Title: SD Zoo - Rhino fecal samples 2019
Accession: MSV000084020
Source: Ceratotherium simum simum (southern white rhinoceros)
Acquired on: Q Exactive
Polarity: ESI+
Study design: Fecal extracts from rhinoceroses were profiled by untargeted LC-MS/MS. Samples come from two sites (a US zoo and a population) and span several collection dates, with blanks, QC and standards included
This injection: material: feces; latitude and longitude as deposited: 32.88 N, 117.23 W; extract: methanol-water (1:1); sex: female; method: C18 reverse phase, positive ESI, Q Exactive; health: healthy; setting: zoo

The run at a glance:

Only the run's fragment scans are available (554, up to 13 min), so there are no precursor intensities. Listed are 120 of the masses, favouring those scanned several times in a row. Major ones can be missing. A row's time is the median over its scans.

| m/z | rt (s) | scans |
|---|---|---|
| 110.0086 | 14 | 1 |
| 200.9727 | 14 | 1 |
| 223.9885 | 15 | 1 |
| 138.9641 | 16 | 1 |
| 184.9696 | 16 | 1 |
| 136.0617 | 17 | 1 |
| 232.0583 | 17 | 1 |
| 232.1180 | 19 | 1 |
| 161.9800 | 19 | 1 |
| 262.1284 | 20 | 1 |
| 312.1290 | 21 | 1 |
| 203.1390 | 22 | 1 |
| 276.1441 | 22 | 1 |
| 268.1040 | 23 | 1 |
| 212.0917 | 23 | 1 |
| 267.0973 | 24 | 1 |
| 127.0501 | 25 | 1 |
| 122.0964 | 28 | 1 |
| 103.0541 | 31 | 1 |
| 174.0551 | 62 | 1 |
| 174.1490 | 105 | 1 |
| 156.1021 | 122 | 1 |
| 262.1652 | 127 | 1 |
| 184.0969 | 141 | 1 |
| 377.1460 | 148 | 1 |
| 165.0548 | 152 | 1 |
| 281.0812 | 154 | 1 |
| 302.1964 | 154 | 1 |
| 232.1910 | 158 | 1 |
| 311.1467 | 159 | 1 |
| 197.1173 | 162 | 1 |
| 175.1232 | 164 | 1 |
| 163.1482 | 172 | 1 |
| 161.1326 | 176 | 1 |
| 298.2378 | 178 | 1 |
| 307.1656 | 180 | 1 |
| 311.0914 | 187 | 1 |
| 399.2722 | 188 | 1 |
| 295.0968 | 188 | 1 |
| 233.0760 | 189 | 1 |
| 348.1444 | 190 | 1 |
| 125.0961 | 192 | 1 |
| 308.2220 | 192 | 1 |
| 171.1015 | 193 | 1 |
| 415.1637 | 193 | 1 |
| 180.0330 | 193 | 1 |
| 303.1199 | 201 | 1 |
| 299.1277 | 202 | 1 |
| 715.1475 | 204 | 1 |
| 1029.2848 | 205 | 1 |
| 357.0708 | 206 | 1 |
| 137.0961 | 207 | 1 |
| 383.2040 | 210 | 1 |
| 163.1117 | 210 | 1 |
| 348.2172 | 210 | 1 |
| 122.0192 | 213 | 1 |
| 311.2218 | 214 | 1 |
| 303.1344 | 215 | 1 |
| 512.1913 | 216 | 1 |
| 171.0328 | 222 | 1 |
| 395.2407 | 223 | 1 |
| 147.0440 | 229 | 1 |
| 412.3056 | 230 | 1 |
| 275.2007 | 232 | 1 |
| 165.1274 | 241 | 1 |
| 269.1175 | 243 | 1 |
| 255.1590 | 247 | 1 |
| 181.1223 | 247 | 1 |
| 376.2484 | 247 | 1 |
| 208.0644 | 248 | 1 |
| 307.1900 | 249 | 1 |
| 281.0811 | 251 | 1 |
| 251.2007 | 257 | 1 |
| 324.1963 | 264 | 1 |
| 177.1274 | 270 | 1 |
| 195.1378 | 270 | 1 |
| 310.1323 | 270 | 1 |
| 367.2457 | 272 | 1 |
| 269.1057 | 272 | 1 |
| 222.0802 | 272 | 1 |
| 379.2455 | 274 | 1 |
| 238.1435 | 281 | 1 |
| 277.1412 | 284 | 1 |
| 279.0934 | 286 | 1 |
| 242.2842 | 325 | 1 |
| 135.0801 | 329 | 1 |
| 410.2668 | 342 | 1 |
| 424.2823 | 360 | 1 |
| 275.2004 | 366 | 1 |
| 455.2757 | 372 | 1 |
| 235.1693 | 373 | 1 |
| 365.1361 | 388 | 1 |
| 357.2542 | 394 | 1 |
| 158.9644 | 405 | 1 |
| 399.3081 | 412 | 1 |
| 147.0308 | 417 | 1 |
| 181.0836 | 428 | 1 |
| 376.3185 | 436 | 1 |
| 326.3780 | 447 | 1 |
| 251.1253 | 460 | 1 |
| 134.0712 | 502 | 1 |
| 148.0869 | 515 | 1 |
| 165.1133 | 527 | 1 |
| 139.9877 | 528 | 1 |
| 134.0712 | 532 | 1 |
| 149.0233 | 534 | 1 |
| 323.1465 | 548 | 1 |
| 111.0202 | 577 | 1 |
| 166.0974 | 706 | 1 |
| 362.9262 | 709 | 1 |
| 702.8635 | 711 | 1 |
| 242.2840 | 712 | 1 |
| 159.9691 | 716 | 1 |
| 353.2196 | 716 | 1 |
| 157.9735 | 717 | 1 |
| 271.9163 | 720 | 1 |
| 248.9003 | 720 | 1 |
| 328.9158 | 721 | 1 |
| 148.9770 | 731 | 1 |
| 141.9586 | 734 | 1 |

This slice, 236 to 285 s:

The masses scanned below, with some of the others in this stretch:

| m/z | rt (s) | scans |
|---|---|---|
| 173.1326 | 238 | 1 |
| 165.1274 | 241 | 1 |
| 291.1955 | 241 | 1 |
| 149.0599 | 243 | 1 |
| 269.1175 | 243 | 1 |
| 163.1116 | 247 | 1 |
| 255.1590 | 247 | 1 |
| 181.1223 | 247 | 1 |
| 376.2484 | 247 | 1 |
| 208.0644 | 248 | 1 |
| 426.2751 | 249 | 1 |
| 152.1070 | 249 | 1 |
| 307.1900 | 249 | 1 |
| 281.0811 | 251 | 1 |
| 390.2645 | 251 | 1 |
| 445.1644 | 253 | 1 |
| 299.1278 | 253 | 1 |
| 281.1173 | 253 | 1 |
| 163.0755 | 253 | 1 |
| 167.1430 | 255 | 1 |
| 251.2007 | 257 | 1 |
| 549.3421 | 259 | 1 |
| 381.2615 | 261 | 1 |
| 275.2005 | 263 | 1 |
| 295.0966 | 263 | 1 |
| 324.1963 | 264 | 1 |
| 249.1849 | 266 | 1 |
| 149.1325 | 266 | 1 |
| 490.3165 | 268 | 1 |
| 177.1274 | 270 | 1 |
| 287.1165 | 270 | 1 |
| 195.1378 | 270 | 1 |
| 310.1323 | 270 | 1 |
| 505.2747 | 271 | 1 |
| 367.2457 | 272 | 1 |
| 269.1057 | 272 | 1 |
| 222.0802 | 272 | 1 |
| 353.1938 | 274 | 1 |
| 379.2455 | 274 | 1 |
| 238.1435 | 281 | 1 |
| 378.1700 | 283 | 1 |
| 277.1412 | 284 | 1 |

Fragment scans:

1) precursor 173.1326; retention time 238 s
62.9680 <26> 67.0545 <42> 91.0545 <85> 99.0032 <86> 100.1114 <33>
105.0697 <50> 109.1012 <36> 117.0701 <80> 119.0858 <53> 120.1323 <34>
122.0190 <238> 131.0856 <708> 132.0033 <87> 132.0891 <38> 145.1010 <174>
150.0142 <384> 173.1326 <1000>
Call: The ion is C13H17+. Confidence 0.95.
Annotated peaks: 67.0545 C5H7+; 91.0545 C7H7+; 105.0697 C8H9+; 109.1012 C8H13+; 117.0701 C9H9+; 119.0858 C9H11+; 131.0856 C10H11+; 145.1010 C11H13+; 173.1326 precursor
Ranked candidates for C13H18O [M+H-H2O]+: 1,4,4-trimethyl-2,3-dihydronaphthalen-1-ol, CC1(C)CCC(C)(O)c2ccccc21, p=0.06; 2-(5,6,7,8-tetrahydronaphthalen-2-yl)propan-2-ol, CC(C)(O)c1ccc2c(c1)CCCC2, p=0.04; 2-(5,6,7,8-tetrahydronaphthalen-1-yl)propan-2-ol, CC(C)(O)c1cccc2c1CCCC2, p=0.03; other, p=0.87

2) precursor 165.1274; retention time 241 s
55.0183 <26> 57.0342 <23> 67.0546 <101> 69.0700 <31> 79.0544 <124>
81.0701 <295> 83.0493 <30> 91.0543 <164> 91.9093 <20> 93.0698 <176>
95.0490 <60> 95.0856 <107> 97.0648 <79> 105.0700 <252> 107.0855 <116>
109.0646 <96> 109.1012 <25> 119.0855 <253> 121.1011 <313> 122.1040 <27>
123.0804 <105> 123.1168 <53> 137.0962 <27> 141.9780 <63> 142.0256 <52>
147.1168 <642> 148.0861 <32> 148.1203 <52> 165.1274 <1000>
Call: The ion is C11H17O+. Confidence 1.00.
Annotated peaks: 55.0183 C3H3O+; 67.0546 C5H7+; 69.0700 C5H9+; 79.0544 C6H7+; 81.0701 C6H9+; 83.0493 C5H7O+; 91.0543 C7H7+; 93.0698 C7H9+; 95.0490 C6H7O+; 95.0856 C7H11+; 97.0648 C6H9O+; 105.0700 C8H9+; 107.0855 C8H11+; 109.0646 C7H9O+; 119.0855 C9H11+; 121.1011 C9H13+; 123.0804 C8H11O+; 123.1168 C9H15+; 137.0962 C9H13O+; 147.1168 C11H15+; 165.1274 precursor

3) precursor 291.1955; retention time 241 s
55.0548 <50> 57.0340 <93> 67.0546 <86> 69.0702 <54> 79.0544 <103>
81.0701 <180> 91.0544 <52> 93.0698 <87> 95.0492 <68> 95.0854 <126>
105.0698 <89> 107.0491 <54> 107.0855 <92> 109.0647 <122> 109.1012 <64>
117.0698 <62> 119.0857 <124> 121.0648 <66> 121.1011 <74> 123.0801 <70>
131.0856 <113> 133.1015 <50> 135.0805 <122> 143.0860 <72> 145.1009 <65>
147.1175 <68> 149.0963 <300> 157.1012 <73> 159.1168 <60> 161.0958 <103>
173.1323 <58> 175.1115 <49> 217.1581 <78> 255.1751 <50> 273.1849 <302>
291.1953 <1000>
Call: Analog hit: FA 18:2;O3 | [M+H-2H2O]+ | delta -2.0157 | -H2. Ion formula C18H27O3+. The scaffold is a hypothesis.
Annotated peaks: 55.0548 C4H7+; 67.0546 C5H7+; 69.0702 C5H9+; 79.0544 C6H7+; 81.0701 C6H9+; 91.0544 C7H7+; 93.0698 C7H9+; 95.0492 C6H7O+; 95.0854 C7H11+; 105.0698 C8H9+; 107.0491 C7H7O+; 107.0855 C8H11+; 109.0647 C7H9O+; 109.1012 C8H13+; 117.0698 C9H9+; 119.0857 C9H11+; 121.0648 C8H9O+; 121.1011 C9H13+; 123.0801 C8H11O+; 131.0856 C10H11+; 133.1015 C10H13+; 135.0805 C9H11O+; 143.0860 C11H11+; 145.1009 C11H13+; 147.1175 C11H15+; 149.0963 C10H13O+; 157.1012 C12H13+; 159.1168 C12H15+; 161.0958 C11H13O+; 173.1323 C13H17+; 255.1751 C18H23O+; 273.1849 C18H25O2+; 291.1953 precursor

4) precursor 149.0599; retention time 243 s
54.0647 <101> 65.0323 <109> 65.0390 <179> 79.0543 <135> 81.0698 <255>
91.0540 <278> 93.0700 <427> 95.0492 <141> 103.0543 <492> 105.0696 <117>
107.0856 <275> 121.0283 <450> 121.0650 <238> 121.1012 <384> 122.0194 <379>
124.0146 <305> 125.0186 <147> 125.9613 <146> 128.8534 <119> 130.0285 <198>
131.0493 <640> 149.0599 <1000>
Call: C9H9O2+; most likely C9H8O2 as [M+H]+. No structure assigned. Confidence 0.81.
Annotated peaks: 65.0390 C5H5+; 79.0543 C6H7+; 91.0540 C7H7+; 93.0700 C7H9+; 95.0492 C6H7O+; 103.0543 C8H7+; 105.0696 C8H9+; 121.0283 C7H5O2+; 121.0650 C8H9O+; 131.0493 C9H7O+; 149.0599 precursor

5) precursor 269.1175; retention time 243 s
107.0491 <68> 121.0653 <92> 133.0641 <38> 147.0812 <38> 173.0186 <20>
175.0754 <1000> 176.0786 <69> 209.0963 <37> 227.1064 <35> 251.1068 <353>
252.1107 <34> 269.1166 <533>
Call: The ion is C17H17O3+. Confidence 1.00.
Annotated peaks: 107.0491 C7H7O+; 121.0653 C8H9O+; 175.0754 C11H11O2+; 251.1068 C17H15O2+; 269.1166 precursor

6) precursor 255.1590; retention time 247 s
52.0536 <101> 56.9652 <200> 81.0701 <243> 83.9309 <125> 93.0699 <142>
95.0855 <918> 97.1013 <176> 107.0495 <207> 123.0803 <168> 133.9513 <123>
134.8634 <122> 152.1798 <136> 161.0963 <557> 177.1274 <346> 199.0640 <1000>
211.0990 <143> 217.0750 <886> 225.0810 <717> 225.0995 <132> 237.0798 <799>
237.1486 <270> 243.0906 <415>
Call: The ion is C14H23O4+. A better scan would help confirm this.

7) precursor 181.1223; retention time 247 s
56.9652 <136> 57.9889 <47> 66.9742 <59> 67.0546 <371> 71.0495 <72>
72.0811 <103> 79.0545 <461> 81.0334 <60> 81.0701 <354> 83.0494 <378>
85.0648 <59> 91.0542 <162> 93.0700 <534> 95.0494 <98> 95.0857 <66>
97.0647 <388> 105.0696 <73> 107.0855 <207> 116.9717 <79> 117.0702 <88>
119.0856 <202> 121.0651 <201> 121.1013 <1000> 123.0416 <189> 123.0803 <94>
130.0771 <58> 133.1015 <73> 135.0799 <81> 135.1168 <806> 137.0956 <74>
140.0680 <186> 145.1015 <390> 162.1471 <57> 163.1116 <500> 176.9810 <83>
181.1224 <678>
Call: The ion is C11H17O2+. Confidence 1.00.
Annotated peaks: 67.0546 C5H7+; 71.0495 C4H7O+; 79.0545 C6H7+; 81.0334 C5H5O+; 81.0701 C6H9+; 83.0494 C5H7O+; 85.0648 C5H9O+; 91.0542 C7H7+; 93.0700 C7H9+; 95.0494 C6H7O+; 95.0857 C7H11+; 97.0647 C6H9O+; 105.0696 C8H9+; 107.0855 C8H11+; 117.0702 C9H9+; 119.0856 C9H11+; 121.0651 C8H9O+; 121.1013 C9H13+; 123.0803 C8H11O+; 133.1015 C10H13+; 135.0799 C9H11O+; 135.1168 C10H15+; 137.0956 C9H13O+; 145.1015 C11H13+; 163.1116 C11H15O+; 181.1224 precursor

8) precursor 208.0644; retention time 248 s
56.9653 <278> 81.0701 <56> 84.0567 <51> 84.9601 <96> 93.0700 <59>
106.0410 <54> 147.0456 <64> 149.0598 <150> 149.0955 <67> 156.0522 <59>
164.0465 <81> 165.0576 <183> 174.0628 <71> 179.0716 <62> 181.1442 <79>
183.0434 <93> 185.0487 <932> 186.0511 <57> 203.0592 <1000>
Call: Likely calcium adduct ion: CaC9H14NO2+. Confidence 0.76.

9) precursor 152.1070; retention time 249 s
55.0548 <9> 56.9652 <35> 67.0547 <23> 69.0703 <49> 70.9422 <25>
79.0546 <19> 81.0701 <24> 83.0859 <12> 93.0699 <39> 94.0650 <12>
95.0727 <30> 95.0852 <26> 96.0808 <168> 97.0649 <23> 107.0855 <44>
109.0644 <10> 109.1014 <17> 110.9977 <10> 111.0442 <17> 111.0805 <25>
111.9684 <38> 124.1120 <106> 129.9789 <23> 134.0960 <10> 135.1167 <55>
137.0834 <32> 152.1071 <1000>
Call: The ion is C9H14NO+. Confidence 0.97.
Annotated peaks: 55.0548 C4H7+; 67.0547 C5H7+; 69.0703 C5H9+; 79.0546 C6H7+; 81.0701 C6H9+; 83.0859 C6H11+; 93.0699 C7H9+; 94.0650 C6H8N+; 95.0852 C7H11+; 96.0808 C6H10N+; 97.0649 C6H9O+; 107.0855 C8H11+; 109.0644 C7H9O+; 109.1014 C8H13+; 111.0805 C7H11O+; 124.1120 C8H14N+; 134.0960 C9H12N+; 137.0834 C8H11NO+•; 152.1071 precursor

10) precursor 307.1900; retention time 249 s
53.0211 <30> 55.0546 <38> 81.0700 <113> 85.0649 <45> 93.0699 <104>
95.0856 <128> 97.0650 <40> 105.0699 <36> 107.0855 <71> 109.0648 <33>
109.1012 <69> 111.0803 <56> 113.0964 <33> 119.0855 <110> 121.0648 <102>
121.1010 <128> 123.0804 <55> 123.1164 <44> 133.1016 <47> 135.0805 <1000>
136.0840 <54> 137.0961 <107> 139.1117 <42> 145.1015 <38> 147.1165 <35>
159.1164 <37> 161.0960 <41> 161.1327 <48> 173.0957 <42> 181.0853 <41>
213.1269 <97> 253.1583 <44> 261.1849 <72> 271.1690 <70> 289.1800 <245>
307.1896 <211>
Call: The ion is C18H27O4+. Confidence 0.99.
Annotated peaks: 81.0700 C6H9+; 85.0649 C5H9O+; 93.0699 C7H9+; 95.0856 C7H11+; 107.0855 C8H11+; 109.1012 C8H13+; 111.0803 C7H11O+; 119.0855 C9H11+; 121.0648 C8H9O+; 121.1010 C9H13+; 123.0804 C8H11O+; 123.1164 C9H15+; 133.1016 C10H13+; 135.0805 C9H11O+; 137.0961 C9H13O+; 139.1117 C9H15O+; 161.0960 C11H13O+; 161.1327 C12H17+; 173.0957 C12H13O+; 181.0853 C10H13O3+; 213.1269 C15H17O+; 253.1583 C18H21O+; 261.1849 C17H25O2+; 271.1690 C18H23O2+; 289.1800 C18H25O3+; 307.1896 precursor

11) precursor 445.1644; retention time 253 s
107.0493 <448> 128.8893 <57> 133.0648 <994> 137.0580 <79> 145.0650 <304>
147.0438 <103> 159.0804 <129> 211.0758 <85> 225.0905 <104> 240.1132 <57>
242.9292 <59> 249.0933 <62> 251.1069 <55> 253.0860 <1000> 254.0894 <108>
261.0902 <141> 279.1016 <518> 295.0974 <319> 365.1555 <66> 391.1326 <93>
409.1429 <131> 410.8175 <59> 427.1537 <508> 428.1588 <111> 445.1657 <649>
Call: C27H25O6+; most likely C27H24O6 as [M+H]+. No structure assigned. Confidence 0.96.
Annotated peaks: 107.0493 C7H7O+; 133.0648 C9H9O+; 145.0650 C10H9O+; 147.0438 C9H7O2+; 159.0804 C11H11O+; 211.0758 C14H11O2+; 225.0905 C15H13O2+; 251.1069 C17H15O2+; 253.0860 C16H13O3+; 261.0902 C18H13O2+; 279.1016 C18H15O3+; 295.0974 C18H15O4+; 391.1326 C27H19O3+; 409.1429 C27H21O4+; 427.1537 C27H23O5+; 445.1657 precursor

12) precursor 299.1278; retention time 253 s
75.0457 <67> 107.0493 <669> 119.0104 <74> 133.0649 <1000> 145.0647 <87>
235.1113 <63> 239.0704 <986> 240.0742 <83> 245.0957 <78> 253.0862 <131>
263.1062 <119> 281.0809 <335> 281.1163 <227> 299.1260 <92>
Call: Formula C18H18O4, ion [M+H]+. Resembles Enterolactone (O=C1OCC(Cc2cccc(O)c2)C1Cc1cccc(O)c1) but not peak for peak; possibly an isomer.
Annotated peaks: 107.0493 C7H7O+; 133.0649 C9H9O+; 145.0647 C10H9O+; 235.1113 C17H15O+; 245.0957 C18H13O+; 263.1062 C18H15O2+; 299.1260 precursor

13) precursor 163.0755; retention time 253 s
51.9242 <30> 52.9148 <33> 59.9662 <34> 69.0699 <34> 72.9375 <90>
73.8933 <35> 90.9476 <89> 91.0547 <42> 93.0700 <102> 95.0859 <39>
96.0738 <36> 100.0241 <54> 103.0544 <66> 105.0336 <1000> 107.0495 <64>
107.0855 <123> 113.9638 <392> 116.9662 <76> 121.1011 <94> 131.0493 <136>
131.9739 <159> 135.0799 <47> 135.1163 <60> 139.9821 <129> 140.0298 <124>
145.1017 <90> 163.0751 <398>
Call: The ion is C10H11O2+. Confidence 0.94.
Annotated peaks: 91.0547 C7H7+; 93.0700 C7H9+; 103.0544 C8H7+; 105.0336 C7H5O+; 107.0495 C7H7O+; 107.0855 C8H11+; 131.0493 C9H7O+; 135.0799 C9H11O+; 163.0751 precursor
Ranked candidates: 3-hydroxypropyl benzoate, O=C(OCCCO)c1ccccc1 as [M+H-H2O]+, p=0.04; Benzoylacetone, CC(=O)CC(=O)c1ccccc1 as [M+H]+, p=0.04; Allyl benzoate, C=CCOC(=O)c1ccccc1 as [M+H]+, p=0.04; other, p=0.88

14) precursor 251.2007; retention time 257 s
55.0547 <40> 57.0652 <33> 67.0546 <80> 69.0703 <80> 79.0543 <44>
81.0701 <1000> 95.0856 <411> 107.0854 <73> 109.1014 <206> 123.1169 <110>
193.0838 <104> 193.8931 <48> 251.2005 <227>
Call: The ion is C16H27O2+. Confidence 1.00.
Annotated peaks: 67.0546 C5H7+; 69.0703 C5H9+; 79.0543 C6H7+; 81.0701 C6H9+; 95.0856 C7H11+; 107.0854 C8H11+; 109.1014 C8H13+; 123.1169 C9H15+; 251.2005 precursor

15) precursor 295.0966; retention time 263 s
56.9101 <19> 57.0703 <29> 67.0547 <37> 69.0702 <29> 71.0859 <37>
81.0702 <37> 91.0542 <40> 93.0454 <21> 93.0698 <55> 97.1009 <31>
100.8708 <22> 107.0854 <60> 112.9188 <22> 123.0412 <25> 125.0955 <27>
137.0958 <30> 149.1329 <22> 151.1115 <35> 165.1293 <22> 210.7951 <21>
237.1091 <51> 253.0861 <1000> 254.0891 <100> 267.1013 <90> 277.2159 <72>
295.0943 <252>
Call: The ion is C18H15O4+. Confidence 0.96.
Annotated peaks: 91.0542 C7H7+; 93.0698 C7H9+; 253.0861 C16H13O3+; 267.1013 C17H15O3+; 295.0943 precursor

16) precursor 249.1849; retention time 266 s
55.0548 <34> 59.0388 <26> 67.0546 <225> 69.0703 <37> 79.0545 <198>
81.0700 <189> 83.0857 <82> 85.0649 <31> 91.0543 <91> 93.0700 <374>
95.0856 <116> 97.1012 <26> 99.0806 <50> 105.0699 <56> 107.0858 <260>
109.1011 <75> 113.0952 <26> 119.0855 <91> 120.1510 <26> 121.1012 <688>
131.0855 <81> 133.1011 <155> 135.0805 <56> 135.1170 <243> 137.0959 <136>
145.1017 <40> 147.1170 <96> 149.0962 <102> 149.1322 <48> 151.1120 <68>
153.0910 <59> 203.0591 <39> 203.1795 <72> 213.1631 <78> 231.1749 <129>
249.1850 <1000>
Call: The ion is C16H25O2+. Confidence 1.00.
Annotated peaks: 55.0548 C4H7+; 67.0546 C5H7+; 69.0703 C5H9+; 79.0545 C6H7+; 81.0700 C6H9+; 83.0857 C6H11+; 85.0649 C5H9O+; 91.0543 C7H7+; 93.0700 C7H9+; 95.0856 C7H11+; 99.0806 C6H11O+; 105.0699 C8H9+; 107.0858 C8H11+; 109.1011 C8H13+; 119.0855 C9H11+; 121.1012 C9H13+; 131.0855 C10H11+; 133.1011 C10H13+; 135.0805 C9H11O+; 135.1170 C10H15+; 137.0959 C9H13O+; 145.1017 C11H13+; 147.1170 C11H15+; 149.0962 C10H13O+; 149.1322 C11H17+; 151.1120 C10H15O+; 153.0910 C9H13O2+; 203.1795 C15H23+; 213.1631 C16H21+; 231.1749 C16H23O+; 249.1850 precursor

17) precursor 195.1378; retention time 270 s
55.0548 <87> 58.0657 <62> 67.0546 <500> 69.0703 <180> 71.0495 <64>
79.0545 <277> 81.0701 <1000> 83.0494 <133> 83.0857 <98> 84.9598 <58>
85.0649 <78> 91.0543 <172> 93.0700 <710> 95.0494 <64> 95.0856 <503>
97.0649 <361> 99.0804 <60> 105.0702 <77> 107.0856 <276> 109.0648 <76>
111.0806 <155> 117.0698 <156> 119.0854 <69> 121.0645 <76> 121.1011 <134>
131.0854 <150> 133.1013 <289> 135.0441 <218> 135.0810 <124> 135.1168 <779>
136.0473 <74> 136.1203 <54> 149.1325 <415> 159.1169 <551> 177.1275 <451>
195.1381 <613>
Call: The ion is C12H19O2+. Confidence 1.00.
Annotated peaks: 55.0548 C4H7+; 67.0546 C5H7+; 69.0703 C5H9+; 71.0495 C4H7O+; 79.0545 C6H7+; 81.0701 C6H9+; 83.0494 C5H7O+; 83.0857 C6H11+; 85.0649 C5H9O+; 91.0543 C7H7+; 93.0700 C7H9+; 95.0494 C6H7O+; 95.0856 C7H11+; 97.0649 C6H9O+; 99.0804 C6H11O+; 105.0702 C8H9+; 107.0856 C8H11+; 109.0648 C7H9O+; 111.0806 C7H11O+; 117.0698 C9H9+; 119.0854 C9H11+; 121.0645 C8H9O+; 121.1011 C9H13+; 131.0854 C10H11+; 133.1013 C10H13+; 135.0810 C9H11O+; 135.1168 C10H15+; 149.1325 C11H17+; 159.1169 C12H15+; 177.1275 C12H17O+; 195.1381 precursor

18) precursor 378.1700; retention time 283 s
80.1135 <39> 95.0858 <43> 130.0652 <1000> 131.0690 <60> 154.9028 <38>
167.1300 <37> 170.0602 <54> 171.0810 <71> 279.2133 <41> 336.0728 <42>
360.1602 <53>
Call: Ion C23H24NO4+; neutral C23H23NO4, RDBE 13; structure open.
Annotated peaks: 95.0858 C7H11+; 130.0652 C9H8N+; 170.0602 C11H8NO+; 171.0810 C12H11O+; 360.1602 C23H22NO3+

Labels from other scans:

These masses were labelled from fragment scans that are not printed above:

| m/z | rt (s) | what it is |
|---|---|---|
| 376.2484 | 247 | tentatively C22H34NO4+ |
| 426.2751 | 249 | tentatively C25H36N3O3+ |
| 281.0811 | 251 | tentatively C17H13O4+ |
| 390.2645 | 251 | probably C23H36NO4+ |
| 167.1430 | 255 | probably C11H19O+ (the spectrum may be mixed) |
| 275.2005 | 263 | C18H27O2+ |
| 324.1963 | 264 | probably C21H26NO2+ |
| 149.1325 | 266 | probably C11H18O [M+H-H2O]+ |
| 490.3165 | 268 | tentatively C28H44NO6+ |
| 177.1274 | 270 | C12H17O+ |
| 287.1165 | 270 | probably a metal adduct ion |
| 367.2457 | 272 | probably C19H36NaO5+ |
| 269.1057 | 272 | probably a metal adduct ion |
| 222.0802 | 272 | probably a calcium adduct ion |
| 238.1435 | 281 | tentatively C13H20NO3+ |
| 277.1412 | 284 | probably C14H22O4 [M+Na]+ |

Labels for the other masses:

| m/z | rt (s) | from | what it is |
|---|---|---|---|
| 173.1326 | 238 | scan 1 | C13H17+ |
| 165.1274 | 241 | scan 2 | C11H17O+ |
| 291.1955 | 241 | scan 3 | C18H27O3+ |
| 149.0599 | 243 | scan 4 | probably C9H8O2 [M+H]+ |
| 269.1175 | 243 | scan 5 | C17H17O3+ |
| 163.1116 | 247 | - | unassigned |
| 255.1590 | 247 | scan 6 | probably C14H23O4+ |
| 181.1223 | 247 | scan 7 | C11H17O2+ |
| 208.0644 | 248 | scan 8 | probably a calcium adduct ion |
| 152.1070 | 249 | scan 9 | C9H14NO+ |
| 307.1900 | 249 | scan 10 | C18H27O4+ |
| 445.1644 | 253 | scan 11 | probably C27H24O6 [M+H]+ |
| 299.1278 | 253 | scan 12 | tentatively Enterolactone or an isomer, C18H18O4 [M+H]+ |
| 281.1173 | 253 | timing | probably [M+H-H2O]+ of the molecule that gives 299.1278 (tentatively Enterolactone or an isomer) |
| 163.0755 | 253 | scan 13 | C10H11O2+ |
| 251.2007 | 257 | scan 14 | C16H27O2+ |
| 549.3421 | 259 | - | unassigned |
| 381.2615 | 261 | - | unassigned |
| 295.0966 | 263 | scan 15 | C18H15O4+ |
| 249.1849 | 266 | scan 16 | C16H25O2+ |
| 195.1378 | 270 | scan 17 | C12H19O2+ |
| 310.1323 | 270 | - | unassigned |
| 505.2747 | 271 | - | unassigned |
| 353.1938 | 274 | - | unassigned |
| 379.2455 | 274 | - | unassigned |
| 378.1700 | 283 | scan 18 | C23H24NO4+ |

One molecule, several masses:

- At 253 s, 2 masses probably come from one molecule, tentatively Enterolactone or an isomer (C18H18O4): 299.1278 [M+H]+ and 281.1173 [M+H-H2O]+.